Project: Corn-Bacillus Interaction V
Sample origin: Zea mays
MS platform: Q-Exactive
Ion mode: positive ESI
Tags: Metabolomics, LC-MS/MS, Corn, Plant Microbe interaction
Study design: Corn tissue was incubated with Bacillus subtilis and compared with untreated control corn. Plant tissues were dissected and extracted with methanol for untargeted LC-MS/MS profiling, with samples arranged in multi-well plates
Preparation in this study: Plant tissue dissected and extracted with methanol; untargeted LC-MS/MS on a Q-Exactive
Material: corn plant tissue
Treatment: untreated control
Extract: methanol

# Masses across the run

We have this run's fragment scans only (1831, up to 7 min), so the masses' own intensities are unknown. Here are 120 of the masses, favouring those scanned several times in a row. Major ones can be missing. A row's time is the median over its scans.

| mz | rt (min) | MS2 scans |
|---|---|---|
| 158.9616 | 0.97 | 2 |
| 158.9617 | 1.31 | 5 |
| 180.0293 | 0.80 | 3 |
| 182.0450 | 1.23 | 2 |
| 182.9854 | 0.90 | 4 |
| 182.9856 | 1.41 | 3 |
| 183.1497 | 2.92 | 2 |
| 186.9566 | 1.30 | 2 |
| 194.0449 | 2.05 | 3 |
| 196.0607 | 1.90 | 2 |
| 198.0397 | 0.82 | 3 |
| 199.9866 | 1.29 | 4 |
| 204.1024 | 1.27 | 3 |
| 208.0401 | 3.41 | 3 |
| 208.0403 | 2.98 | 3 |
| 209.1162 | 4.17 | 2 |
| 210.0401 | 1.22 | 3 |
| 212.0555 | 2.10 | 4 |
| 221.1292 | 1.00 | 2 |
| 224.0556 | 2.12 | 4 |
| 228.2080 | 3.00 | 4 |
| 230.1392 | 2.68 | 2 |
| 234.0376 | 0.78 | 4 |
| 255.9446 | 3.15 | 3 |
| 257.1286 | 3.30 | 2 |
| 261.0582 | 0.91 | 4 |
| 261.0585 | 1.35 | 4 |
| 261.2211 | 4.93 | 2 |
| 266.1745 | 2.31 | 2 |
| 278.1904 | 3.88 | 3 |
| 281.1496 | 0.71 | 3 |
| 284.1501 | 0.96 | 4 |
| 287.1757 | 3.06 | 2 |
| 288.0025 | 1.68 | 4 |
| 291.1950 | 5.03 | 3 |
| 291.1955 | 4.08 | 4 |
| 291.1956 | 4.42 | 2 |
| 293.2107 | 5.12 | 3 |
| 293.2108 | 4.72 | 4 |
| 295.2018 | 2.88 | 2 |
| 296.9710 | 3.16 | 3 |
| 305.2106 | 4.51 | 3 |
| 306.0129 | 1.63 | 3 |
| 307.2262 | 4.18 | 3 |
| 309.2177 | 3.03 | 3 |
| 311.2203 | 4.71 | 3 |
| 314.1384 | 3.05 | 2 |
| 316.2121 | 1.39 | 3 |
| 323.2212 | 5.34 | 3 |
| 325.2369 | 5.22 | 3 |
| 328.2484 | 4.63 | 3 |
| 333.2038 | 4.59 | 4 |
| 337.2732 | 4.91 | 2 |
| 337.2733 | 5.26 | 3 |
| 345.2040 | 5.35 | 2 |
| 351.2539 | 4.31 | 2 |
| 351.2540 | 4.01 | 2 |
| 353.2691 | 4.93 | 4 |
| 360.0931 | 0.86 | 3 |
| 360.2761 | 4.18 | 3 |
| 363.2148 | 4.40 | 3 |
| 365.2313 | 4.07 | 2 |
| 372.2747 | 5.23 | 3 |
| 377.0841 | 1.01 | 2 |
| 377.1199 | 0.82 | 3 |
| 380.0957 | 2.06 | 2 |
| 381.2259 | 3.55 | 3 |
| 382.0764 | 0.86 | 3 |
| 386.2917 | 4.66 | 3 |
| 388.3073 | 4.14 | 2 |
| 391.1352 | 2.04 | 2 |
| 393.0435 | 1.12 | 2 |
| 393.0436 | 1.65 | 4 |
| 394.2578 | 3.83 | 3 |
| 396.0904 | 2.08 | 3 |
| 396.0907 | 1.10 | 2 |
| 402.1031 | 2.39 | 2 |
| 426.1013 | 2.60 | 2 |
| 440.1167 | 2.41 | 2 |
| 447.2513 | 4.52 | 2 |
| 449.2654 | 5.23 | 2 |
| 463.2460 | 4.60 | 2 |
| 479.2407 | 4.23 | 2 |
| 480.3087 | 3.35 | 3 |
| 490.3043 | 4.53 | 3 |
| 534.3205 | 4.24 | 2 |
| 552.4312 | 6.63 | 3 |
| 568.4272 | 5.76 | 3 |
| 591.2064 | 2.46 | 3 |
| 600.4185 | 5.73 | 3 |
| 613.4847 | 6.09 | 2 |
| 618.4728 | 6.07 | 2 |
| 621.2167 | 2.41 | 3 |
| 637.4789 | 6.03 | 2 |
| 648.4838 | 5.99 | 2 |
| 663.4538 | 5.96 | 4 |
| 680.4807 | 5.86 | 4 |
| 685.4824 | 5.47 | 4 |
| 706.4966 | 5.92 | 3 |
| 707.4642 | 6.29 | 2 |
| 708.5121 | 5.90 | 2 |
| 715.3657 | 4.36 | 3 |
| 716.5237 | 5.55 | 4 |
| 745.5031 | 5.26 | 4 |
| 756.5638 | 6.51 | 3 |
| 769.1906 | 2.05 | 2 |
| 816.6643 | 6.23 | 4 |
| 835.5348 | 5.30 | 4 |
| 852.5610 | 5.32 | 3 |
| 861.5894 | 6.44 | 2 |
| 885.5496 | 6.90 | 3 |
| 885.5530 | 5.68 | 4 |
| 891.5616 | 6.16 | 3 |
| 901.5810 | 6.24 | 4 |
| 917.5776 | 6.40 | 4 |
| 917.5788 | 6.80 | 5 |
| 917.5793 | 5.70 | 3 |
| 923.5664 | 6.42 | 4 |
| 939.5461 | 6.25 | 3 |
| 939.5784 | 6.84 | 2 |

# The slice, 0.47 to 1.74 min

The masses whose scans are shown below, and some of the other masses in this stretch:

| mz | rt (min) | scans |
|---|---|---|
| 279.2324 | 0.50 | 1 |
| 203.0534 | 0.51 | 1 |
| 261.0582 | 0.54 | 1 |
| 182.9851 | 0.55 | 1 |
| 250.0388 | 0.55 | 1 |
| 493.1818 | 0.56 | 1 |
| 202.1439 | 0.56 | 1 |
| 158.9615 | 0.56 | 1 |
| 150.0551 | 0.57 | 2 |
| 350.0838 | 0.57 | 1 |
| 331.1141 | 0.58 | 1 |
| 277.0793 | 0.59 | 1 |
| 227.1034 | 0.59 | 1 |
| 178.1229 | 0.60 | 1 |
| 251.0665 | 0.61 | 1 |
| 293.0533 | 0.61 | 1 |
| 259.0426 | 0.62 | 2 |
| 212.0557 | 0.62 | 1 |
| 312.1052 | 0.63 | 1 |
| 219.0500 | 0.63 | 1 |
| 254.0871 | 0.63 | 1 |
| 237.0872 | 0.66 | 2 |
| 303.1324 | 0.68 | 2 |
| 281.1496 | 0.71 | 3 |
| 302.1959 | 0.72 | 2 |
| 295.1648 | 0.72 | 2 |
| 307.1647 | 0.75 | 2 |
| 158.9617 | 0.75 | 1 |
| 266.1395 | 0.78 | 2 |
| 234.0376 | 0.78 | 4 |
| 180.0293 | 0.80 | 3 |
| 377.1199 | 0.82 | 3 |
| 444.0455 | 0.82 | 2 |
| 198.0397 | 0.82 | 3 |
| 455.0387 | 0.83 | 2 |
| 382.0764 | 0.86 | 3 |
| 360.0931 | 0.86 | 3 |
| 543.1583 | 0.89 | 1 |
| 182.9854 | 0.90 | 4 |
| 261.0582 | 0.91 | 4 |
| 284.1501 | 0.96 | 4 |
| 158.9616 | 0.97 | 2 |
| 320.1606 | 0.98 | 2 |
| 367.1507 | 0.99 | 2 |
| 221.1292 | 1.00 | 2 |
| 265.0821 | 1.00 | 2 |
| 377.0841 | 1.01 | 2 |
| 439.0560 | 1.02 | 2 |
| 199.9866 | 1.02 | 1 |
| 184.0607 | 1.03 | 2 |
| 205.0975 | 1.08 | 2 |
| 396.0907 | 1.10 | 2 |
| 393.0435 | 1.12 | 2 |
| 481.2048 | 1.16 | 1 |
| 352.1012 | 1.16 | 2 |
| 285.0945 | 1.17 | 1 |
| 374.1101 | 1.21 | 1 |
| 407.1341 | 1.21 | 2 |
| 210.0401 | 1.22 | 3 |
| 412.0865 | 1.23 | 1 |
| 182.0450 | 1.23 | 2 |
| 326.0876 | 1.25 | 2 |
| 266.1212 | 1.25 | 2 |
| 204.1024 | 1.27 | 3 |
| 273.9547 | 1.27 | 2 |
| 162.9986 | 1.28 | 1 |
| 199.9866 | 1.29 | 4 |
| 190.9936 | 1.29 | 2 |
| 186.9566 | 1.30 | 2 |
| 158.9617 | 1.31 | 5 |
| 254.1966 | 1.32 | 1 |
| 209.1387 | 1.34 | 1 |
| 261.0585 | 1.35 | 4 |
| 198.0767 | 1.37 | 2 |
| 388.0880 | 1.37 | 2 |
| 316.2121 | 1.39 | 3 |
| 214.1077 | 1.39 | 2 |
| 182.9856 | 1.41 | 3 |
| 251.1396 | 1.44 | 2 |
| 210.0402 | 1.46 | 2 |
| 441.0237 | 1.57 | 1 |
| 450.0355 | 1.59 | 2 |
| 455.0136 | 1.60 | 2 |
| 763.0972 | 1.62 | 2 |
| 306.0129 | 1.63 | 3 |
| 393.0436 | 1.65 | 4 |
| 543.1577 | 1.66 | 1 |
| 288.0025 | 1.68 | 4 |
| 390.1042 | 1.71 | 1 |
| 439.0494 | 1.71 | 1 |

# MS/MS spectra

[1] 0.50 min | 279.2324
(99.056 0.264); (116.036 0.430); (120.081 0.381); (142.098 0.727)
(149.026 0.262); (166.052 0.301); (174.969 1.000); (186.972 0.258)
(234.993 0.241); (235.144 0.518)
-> Not annotated.

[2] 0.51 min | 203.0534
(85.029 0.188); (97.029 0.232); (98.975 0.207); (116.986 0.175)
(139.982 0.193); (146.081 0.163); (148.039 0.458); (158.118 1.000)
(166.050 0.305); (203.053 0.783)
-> Low-mass fragments fit 85.029 C4H5O2+.

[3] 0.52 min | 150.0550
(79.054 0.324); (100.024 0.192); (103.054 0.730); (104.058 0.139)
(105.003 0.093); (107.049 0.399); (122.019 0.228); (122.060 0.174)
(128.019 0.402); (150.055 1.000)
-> The ion is C8H8NO2+.

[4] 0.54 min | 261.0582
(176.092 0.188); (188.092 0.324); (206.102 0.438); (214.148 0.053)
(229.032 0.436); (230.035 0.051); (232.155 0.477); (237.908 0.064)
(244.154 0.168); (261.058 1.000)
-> Likely formula C8H14O8 ([M+Na]+, ion C8H14NaO8+). Much of the strong signal is not assigned to this ion.

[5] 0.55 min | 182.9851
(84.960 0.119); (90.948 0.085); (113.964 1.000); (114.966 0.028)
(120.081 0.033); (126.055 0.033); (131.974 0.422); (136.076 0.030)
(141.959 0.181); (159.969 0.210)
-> Reads as inorganic or metal-containing ion. Confidence 0.80.

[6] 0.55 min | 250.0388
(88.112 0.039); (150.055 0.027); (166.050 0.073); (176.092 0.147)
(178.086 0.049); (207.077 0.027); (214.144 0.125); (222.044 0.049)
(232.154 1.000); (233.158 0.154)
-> Likely calcium adduct ion: CaC10H12NO4+. A better scan would help confirm this. Confidence 0.74.

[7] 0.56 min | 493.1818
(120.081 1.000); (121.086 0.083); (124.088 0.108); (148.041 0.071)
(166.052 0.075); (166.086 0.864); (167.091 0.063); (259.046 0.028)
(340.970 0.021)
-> Low-mass fragments fit 120.081 C8H10N+. Often a marker: 120.081 (phenylalanine immonium); isomers are possible. Formula candidates: C23H29N2O10+, score 0.14.

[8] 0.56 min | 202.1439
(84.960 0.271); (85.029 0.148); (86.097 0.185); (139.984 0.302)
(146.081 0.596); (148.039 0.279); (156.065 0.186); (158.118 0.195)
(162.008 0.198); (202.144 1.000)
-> The ion is C10H20NO3+. A better scan would help confirm this.

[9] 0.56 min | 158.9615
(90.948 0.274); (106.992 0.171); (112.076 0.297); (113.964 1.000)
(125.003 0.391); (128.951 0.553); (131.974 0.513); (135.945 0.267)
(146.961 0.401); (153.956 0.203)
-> Reads as salt cluster ion. Confidence 0.80.

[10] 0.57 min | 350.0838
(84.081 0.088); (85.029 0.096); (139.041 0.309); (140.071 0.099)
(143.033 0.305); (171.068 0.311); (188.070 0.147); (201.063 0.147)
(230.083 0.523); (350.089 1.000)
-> Low-mass fragments fit 85.029 C4H5O2+, 84.081 C5H10N+. Often a marker: 84.081 (lysine or pipecolate immonium); isomers are possible. Formula candidates: C14H17NNaO8+, score 0.10.

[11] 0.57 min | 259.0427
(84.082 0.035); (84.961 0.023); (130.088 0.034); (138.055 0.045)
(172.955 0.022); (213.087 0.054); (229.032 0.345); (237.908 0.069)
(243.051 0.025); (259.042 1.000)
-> Losses from the precursor: CH2O to 229.032.

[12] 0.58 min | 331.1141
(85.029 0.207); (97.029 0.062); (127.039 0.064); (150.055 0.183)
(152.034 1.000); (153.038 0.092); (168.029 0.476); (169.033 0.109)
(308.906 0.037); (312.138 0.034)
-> Likely formula C13H15NO8 ([M+NH4]+, ion C13H19N2O8+). Confidence 0.71.
Peaks:
- 85.029: C4H5O2+
- 97.029: C5H5O2+
- 127.039: C6H7O3+
- 150.055: C8H8NO2+ loss of C5H11NO6
- 152.034: C7H6NO3+ loss of C6H13NO5
- 168.029: C7H6NO4+ loss of C6H13NO4

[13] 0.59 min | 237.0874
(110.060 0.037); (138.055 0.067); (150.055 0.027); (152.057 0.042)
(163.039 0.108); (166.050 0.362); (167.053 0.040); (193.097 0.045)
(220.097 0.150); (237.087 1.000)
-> Likely calcium adduct ion: CaC5H17N4O4+. Confidence 0.54.

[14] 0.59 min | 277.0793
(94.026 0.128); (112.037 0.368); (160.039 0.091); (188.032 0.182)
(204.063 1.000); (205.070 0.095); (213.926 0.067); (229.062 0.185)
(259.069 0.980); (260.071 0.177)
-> Losses from the precursor: H2O to 259.069. Formula candidates: C11H14N2NaO5+, score 0.11.

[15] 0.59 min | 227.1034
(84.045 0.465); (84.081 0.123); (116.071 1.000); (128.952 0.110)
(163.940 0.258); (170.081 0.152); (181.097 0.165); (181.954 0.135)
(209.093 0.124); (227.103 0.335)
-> [M+H]+ of C10H14N2O4; a weak lead is PyroGlu-Pro, O=C1CCC(C(=O)N2CCCC2C(=O)O)N1 or something close to it. Confidence 0.59. Class: Carboxylic acids and derivatives.
Peaks:
- 84.045: C4H6NO+ loss of C6H9NO3
- 84.081: C5H10N+ loss of C5H5NO4
- 116.071: C5H10NO2+ loss of C5H5NO2
- 170.081: C8H12NO3+ loss of C2H3NO
- 181.097: C9H13N2O2+ loss of CH2O2
- 209.093: C10H13N2O3+ loss of H2O
- 227.103: precursor
Ranked candidates for C10H14N2O4 [M+H]+:
- PyroGlu-Pro, O=C1CCC(C(=O)N2CCCC2C(=O)O)N1: 20%
- CC1=NC(C(=O)N2CCCC2C(=O)O)CO1: 5%
- none of these: 75%

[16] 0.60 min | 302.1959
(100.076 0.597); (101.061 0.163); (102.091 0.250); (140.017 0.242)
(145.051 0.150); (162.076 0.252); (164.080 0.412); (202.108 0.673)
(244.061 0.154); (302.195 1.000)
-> Likely formula C15H27NO5 ([M+H]+, ion C15H28NO5+). A better scan would help confirm this. Confidence 0.75.
Peaks:
- 100.076: C5H10NO+
- 101.061: C5H9O2+
- 102.091: C5H12NO+
- 145.051: C9H7NO+•
- 162.076: C6H12NO4+ loss of C9H16O
- 202.108: C9H16NO4+ loss of C6H12O
- 302.195: precursor
Ranked candidates for C15H27NO5 [M+H]+:
- CC1(C)CC(O)CC(C)(C)N1CCOC(=O)CCC(=O)O: 42%
- none of these: 58%

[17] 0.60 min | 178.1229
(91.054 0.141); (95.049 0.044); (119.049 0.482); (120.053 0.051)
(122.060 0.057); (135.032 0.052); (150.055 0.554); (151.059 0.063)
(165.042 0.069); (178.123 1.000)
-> Likely formula C11H15NO ([M+H]+, ion C11H16NO+).

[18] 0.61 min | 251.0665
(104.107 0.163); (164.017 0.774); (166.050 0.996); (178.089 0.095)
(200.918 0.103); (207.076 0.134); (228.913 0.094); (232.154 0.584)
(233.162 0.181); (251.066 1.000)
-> Losses from the precursor: CO2 to 207.076.

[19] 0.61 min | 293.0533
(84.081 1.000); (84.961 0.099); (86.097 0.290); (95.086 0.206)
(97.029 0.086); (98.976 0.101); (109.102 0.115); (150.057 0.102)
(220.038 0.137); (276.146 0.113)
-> Low-mass fragments fit 97.029 C5H5O2+, 86.097 C5H12N+, 84.081 C5H10N+. Often a marker: 86.097 (leucine or isoleucine immonium), 84.081 (lysine or pipecolate immonium); isomers are possible.

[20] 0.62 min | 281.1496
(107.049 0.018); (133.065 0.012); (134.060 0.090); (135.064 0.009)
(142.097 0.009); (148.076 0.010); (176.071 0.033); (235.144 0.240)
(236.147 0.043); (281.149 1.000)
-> Tentative composition C14H21N2O4+. Confidence 0.90. Class: Carboxylic acids and derivatives.
Peaks:
- 107.049: C7H7O+ loss of C7H14N2O3
- 133.065: C9H9O+ loss of C5H12N2O3
- 134.060: C8H8NO+ loss of C6H13NO3
- 148.076: C9H10NO+ loss of C5H11NO3
- 176.071: C10H10NO2+ loss of C4H11NO2
- 235.144: C13H19N2O2+ loss of CH2O2
- 281.149: precursor
Ranked candidates for C14H20N2O4 [M+H]+:
- CCC(C)C(N=Cc1c(CO)cnc(C)c1O)C(=O)O: 17%
- Val-Tyr, CC(C)C(N)C(=O)NC(Cc1ccc(O)cc1)C(=O)O: 3%
- none of these: 80%

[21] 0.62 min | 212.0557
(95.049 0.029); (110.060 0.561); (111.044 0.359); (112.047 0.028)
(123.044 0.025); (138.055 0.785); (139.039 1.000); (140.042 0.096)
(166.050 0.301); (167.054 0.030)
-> [M+H]+ of C9H9NO5, probably DIMBOA, COc1ccc2c(c1)OC(O)C(=O)N2O. Confidence 0.74.
Peaks:
- 110.060: C6H8NO+ loss of C3H2O4
- 111.044: C6H7O2+ loss of C3H3NO3
- 138.055: C7H8NO2+ loss of C2H2O3
- 139.039: C7H7O3+ loss of C2H3NO2
- 166.050: C8H8NO3+ loss of CH2O2
Ranked candidates for C9H9NO5 [M+H]+:
- DIMBOA, COc1ccc2c(c1)OC(O)C(=O)N2O: 74%
- 2,5-dihydroxy-7-methoxy-4H-1,4-benzoxazin-3-one, COc1cc(O)c2c(c1)OC(O)C(=O)N2: 3%
- none of these: 23%

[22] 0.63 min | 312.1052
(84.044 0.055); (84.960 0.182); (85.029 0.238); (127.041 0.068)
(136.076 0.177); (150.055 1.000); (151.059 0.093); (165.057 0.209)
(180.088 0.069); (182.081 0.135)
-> Tentative composition C14H18NO7+. Confidence 0.72.
Peaks:
- 84.044: C4H6NO+
- 85.029: C4H5O2+
- 136.076: C8H10NO+ loss of C6H8O6
- 150.055: C8H8NO2+ loss of C6H10O5
- 165.057: C12H7N+•
- 180.088: C6H14NO5+ loss of C8H4O2
- 182.081: C9H12NO3+ loss of C5H6O4

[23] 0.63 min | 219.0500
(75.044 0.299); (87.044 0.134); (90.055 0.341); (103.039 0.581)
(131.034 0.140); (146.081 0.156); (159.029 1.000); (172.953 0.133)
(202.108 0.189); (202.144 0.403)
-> Likely formula C8H10O7 ([M+H]+, ion C8H11O7+). A better scan would help confirm this. Confidence 0.72.
Peaks:
- 75.044: C3H7O2+ loss of C5H4O5
- 87.044: C4H7O2+ loss of C4H4O5
- 103.039: C4H7O3+ loss of C4H4O4
- 131.034: C5H7O4+ loss of C3H4O3
- 159.029: C6H7O5+ loss of C2H4O2

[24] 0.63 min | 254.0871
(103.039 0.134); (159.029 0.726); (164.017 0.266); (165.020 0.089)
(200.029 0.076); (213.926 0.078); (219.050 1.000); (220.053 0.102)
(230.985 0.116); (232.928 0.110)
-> Likely formula C8H12O8 ([M+NH4]+, ion C8H16NO8+). A better scan would help confirm this. Confidence 0.90.
Peaks:
- 103.039: C4H7O3+ loss of C4H9NO5
- 159.029: C6H7O5+
- 219.050: C8H11O7+ loss of H2O + NH3

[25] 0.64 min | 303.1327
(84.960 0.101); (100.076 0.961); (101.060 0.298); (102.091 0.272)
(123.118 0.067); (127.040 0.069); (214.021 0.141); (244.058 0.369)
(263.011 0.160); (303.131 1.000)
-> Tentative composition C14H20N2NaO4+. Confidence 0.88. Class: Carboxylic acids and derivatives. Another ion of the same compound would help confirm this.
Peaks:
- 100.076: C5H10NO+
- 101.060: C5H9O2+
- 102.091: C5H12NO+
- 123.118: C9H15+ loss of C5H5N2NaO4
- 244.058: C11H11NNaO4+ loss of C3H9N
- 303.131: precursor

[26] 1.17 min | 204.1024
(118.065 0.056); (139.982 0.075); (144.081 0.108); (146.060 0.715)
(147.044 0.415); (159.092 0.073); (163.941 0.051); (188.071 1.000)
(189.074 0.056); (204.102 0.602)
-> Tentative composition C12H14NO2+. Confidence 0.78.
Peaks:
- 118.065: C8H8N+ loss of C4H6O2
- 144.081: C10H10N+ loss of C2H4O2
- 146.060: C9H8NO+ loss of C3H6O
- 147.044: C9H7O2+ loss of C3H7N
- 188.071: C11H10NO2+ loss of CH4
- 204.102: precursor
Ranked candidates:
- N-cyclopropyl-3-(4-hydroxyphenyl)prop-2-enamide, O=C(C=Cc1ccc(O)cc1)NC1CC1 as [M+H]+: 26%
- CC(CO)NC(=O)C=Cc1ccc(O)cc1 as [M+H-H2O]+: 10%
- 3-(4-hydroxyphenyl)-N-[(2R)-2-hydroxypropyl]prop-2-enamide, CC(O)CNC(=O)C=Cc1ccc(O)cc1 as [M+H-H2O]+: 8%
- none of these: 56%

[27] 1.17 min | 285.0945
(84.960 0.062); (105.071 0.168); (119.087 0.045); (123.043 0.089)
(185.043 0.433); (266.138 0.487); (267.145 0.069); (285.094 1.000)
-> Tentative composition C11H18NaO7+. A better scan would help confirm this. Confidence 0.89.
Peaks:
- 105.071: C8H9+
- 119.087: C9H11+
- 123.043: C5H8NaO2+ loss of C6H10O5
- 185.043: C6H10NaO5+ loss of C5H8O2
- 285.094: precursor

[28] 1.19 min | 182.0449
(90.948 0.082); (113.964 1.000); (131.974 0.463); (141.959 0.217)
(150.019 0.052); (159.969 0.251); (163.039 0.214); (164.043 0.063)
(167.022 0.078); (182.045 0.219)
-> The ion is C8H8NO4+. A better scan would help confirm this. Much of the strong signal is not assigned to this ion.

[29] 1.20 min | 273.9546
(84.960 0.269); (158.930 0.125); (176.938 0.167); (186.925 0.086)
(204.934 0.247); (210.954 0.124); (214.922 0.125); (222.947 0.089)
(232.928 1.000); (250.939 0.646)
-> Reads as inorganic or metal-containing ion. Confidence 0.80.

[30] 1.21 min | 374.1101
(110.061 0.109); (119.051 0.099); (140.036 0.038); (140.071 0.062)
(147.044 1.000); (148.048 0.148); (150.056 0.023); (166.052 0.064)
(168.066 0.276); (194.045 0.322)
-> [M+H]+ of C15H19NO10; a weak lead is DIMBOA + O-Hex, COc1ccc2c(c1)OC(OC1OC(CO)C(O)C(O)C1O)C(=O)N2O or something close to it. A better scan would help confirm this. Confidence 0.62.
Peaks:
- 110.061: C6H8NO+
- 140.071: C7H10NO2+
- 147.044: C9H7O2+
- 168.066: C8H10NO3+
- 194.045: C9H8NO4+ loss of C6H12O6

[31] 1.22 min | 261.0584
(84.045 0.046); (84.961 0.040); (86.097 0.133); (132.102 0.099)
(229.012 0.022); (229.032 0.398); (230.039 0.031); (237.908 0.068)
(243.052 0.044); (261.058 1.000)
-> Losses from the precursor: CH4O to 229.032.

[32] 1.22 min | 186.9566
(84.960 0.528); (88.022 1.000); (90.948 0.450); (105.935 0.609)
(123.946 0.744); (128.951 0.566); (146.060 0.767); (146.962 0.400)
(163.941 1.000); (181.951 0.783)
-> Reads as inorganic or metal-containing ion. A better scan would help confirm this. Confidence 0.77.

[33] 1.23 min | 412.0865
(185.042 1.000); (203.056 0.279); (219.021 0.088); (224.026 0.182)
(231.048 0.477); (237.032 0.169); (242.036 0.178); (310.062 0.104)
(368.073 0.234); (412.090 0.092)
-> Tentative composition C15H19NNaO11+. Another ion of the same compound would help confirm this. Confidence 0.66.
Peaks:
- 185.042: C6H10NaO5+
- 203.056: C8H11O6+
- 231.048: C7H12NaO7+ loss of C8H7NO4
- 368.073: C14H17NaO10+•

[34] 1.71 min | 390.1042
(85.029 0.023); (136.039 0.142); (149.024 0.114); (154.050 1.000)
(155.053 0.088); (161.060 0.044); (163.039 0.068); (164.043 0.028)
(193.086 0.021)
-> Tentative composition C15H20NO11+. Confidence 0.81.
Peaks:
- 136.039: C7H6NO2+
- 149.024: C8H5O3+
- 154.050: C7H8NO3+
- 161.060: C10H9O2+
- 163.039: C9H7O3+

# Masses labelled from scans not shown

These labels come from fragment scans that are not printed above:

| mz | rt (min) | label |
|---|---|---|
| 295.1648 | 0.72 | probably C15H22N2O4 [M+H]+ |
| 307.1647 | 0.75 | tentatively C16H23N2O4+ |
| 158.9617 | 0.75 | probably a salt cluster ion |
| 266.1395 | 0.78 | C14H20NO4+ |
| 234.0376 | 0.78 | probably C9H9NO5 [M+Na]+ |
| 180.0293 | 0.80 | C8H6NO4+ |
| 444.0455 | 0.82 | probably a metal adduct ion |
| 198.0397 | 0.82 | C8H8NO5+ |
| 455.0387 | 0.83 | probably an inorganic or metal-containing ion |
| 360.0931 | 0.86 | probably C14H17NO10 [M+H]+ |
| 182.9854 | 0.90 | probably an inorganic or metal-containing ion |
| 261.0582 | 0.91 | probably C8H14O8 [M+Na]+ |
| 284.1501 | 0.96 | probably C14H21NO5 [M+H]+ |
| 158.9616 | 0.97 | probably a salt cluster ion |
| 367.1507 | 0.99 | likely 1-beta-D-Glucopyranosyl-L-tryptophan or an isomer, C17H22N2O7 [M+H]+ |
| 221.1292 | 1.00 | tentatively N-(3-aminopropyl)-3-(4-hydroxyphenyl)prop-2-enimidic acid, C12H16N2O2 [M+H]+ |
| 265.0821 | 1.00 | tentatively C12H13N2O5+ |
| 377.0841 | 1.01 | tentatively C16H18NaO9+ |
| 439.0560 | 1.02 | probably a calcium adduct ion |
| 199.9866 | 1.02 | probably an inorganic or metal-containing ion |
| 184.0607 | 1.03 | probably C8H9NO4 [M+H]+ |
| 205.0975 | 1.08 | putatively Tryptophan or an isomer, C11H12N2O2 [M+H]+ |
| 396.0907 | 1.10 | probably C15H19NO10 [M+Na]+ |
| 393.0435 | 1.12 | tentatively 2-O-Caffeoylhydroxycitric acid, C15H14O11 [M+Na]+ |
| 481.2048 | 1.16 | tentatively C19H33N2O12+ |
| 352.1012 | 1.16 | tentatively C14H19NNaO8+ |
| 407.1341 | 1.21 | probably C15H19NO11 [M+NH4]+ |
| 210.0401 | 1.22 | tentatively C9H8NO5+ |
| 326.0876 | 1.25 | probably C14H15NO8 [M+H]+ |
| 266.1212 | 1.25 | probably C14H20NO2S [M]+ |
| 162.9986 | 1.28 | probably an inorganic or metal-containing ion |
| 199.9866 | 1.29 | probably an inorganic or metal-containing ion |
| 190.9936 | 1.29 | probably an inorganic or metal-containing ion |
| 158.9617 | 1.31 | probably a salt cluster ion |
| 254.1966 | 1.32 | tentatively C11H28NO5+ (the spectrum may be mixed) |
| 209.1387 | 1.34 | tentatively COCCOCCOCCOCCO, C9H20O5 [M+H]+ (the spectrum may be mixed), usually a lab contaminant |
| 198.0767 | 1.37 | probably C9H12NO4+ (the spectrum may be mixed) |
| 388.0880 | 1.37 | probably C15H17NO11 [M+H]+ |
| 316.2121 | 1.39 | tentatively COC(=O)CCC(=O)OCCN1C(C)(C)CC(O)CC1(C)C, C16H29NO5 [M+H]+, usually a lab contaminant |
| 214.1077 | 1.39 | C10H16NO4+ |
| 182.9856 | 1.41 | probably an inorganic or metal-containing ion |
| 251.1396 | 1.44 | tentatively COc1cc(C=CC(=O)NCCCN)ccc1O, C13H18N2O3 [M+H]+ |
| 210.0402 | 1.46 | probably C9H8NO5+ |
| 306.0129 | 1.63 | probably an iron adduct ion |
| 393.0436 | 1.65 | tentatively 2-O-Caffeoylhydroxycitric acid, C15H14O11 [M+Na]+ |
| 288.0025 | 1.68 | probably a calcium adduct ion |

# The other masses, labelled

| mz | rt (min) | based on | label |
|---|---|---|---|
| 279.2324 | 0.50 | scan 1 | unassigned |
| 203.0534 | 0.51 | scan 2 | unassigned |
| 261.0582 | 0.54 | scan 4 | probably C8H14O8 [M+Na]+ (the spectrum may be mixed) |
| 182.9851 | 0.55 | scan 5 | probably an inorganic or metal-containing ion |
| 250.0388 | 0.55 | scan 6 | probably a calcium adduct ion |
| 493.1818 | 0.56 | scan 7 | unassigned |
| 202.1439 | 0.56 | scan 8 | probably C10H20NO3+ |
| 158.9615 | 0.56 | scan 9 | probably a salt cluster ion |
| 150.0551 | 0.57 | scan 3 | probably C8H8NO2+ |
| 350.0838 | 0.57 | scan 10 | unassigned |
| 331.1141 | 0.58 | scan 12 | probably C13H15NO8 [M+NH4]+ |
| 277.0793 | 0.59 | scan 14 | unassigned |
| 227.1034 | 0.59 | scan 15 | tentatively PyroGlu-Pro or an isomer, C10H14N2O4 [M+H]+ |
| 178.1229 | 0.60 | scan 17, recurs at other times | probably C11H15NO [M+H]+ (perhaps background, or a peak's tail) |
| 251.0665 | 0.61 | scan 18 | unassigned |
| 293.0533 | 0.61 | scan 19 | unassigned |
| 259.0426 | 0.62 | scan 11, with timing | probably [M+Na]+ of the molecule that gives 254.0871 (C8H12O8) |
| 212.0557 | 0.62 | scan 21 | likely DIMBOA, C9H9NO5 [M+H]+ |
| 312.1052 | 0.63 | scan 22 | tentatively C14H18NO7+ |
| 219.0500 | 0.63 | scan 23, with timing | probably [M+H-H2O]+ of the molecule that gives 254.0871 (C8H12O8) |
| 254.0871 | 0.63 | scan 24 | probably C8H12O8 [M+NH4]+ |
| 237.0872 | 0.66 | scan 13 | probably a calcium adduct ion |
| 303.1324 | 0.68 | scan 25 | tentatively C14H20N2NaO4+ |
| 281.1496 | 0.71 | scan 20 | tentatively C14H21N2O4+ |
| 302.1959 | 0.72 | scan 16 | probably C15H27NO5 [M+H]+ |
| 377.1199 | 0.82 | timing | probably [M+NH4]+ of the molecule that gives 360.0931 (C14H17NO10) |
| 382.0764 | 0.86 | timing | probably [M+Na]+ of the molecule that gives 360.0931 (C14H17NO10) |
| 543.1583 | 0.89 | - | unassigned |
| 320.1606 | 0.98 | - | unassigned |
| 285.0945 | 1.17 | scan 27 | tentatively C11H18NaO7+ |
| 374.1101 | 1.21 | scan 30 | tentatively DIMBOA + O-Hex or an isomer, C15H19NO10 [M+H]+ |
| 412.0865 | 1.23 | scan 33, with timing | probably [M+Na]+ of the molecule that gives 407.1341 (C15H19NO11) |
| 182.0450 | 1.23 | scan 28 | probably C8H8NO4+ (the spectrum may be mixed) |
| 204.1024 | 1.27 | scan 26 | tentatively C12H14NO2+ |
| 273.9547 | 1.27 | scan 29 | probably an inorganic or metal-containing ion |
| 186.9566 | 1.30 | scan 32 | probably an inorganic or metal-containing ion |
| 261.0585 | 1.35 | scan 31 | unassigned |
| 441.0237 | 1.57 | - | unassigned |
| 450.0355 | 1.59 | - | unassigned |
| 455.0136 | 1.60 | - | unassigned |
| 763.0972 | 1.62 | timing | probably [2M+Na]+ of the molecule that gives 393.0436 (tentatively 2-O-Caffeoylhydroxycitric acid) |
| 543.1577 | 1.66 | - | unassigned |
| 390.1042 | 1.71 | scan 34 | tentatively C15H20NO11+ |
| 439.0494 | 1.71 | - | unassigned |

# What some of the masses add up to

- At 0.63 min, 3 masses probably come from one molecule, C8H12O8: 254.0871 [M+NH4]+, 259.0426 [M+Na]+ and 219.0500 [M+H-H2O]+.
- At 0.86 min, 3 masses probably come from one molecule, C14H17NO10: 360.0931 [M+H]+, 382.0764 [M+Na]+ and 377.1199 [M+NH4]+.
- At 1.21 min, 2 masses probably come from one molecule, C15H19NO11: 407.1341 [M+NH4]+ and 412.0865 [M+Na]+.
- At 1.65 min, 2 masses probably come from one molecule, tentatively 2-O-Caffeoylhydroxycitric acid (C15H14O11): 393.0436 [M+Na]+ and 763.0972 [2M+Na]+.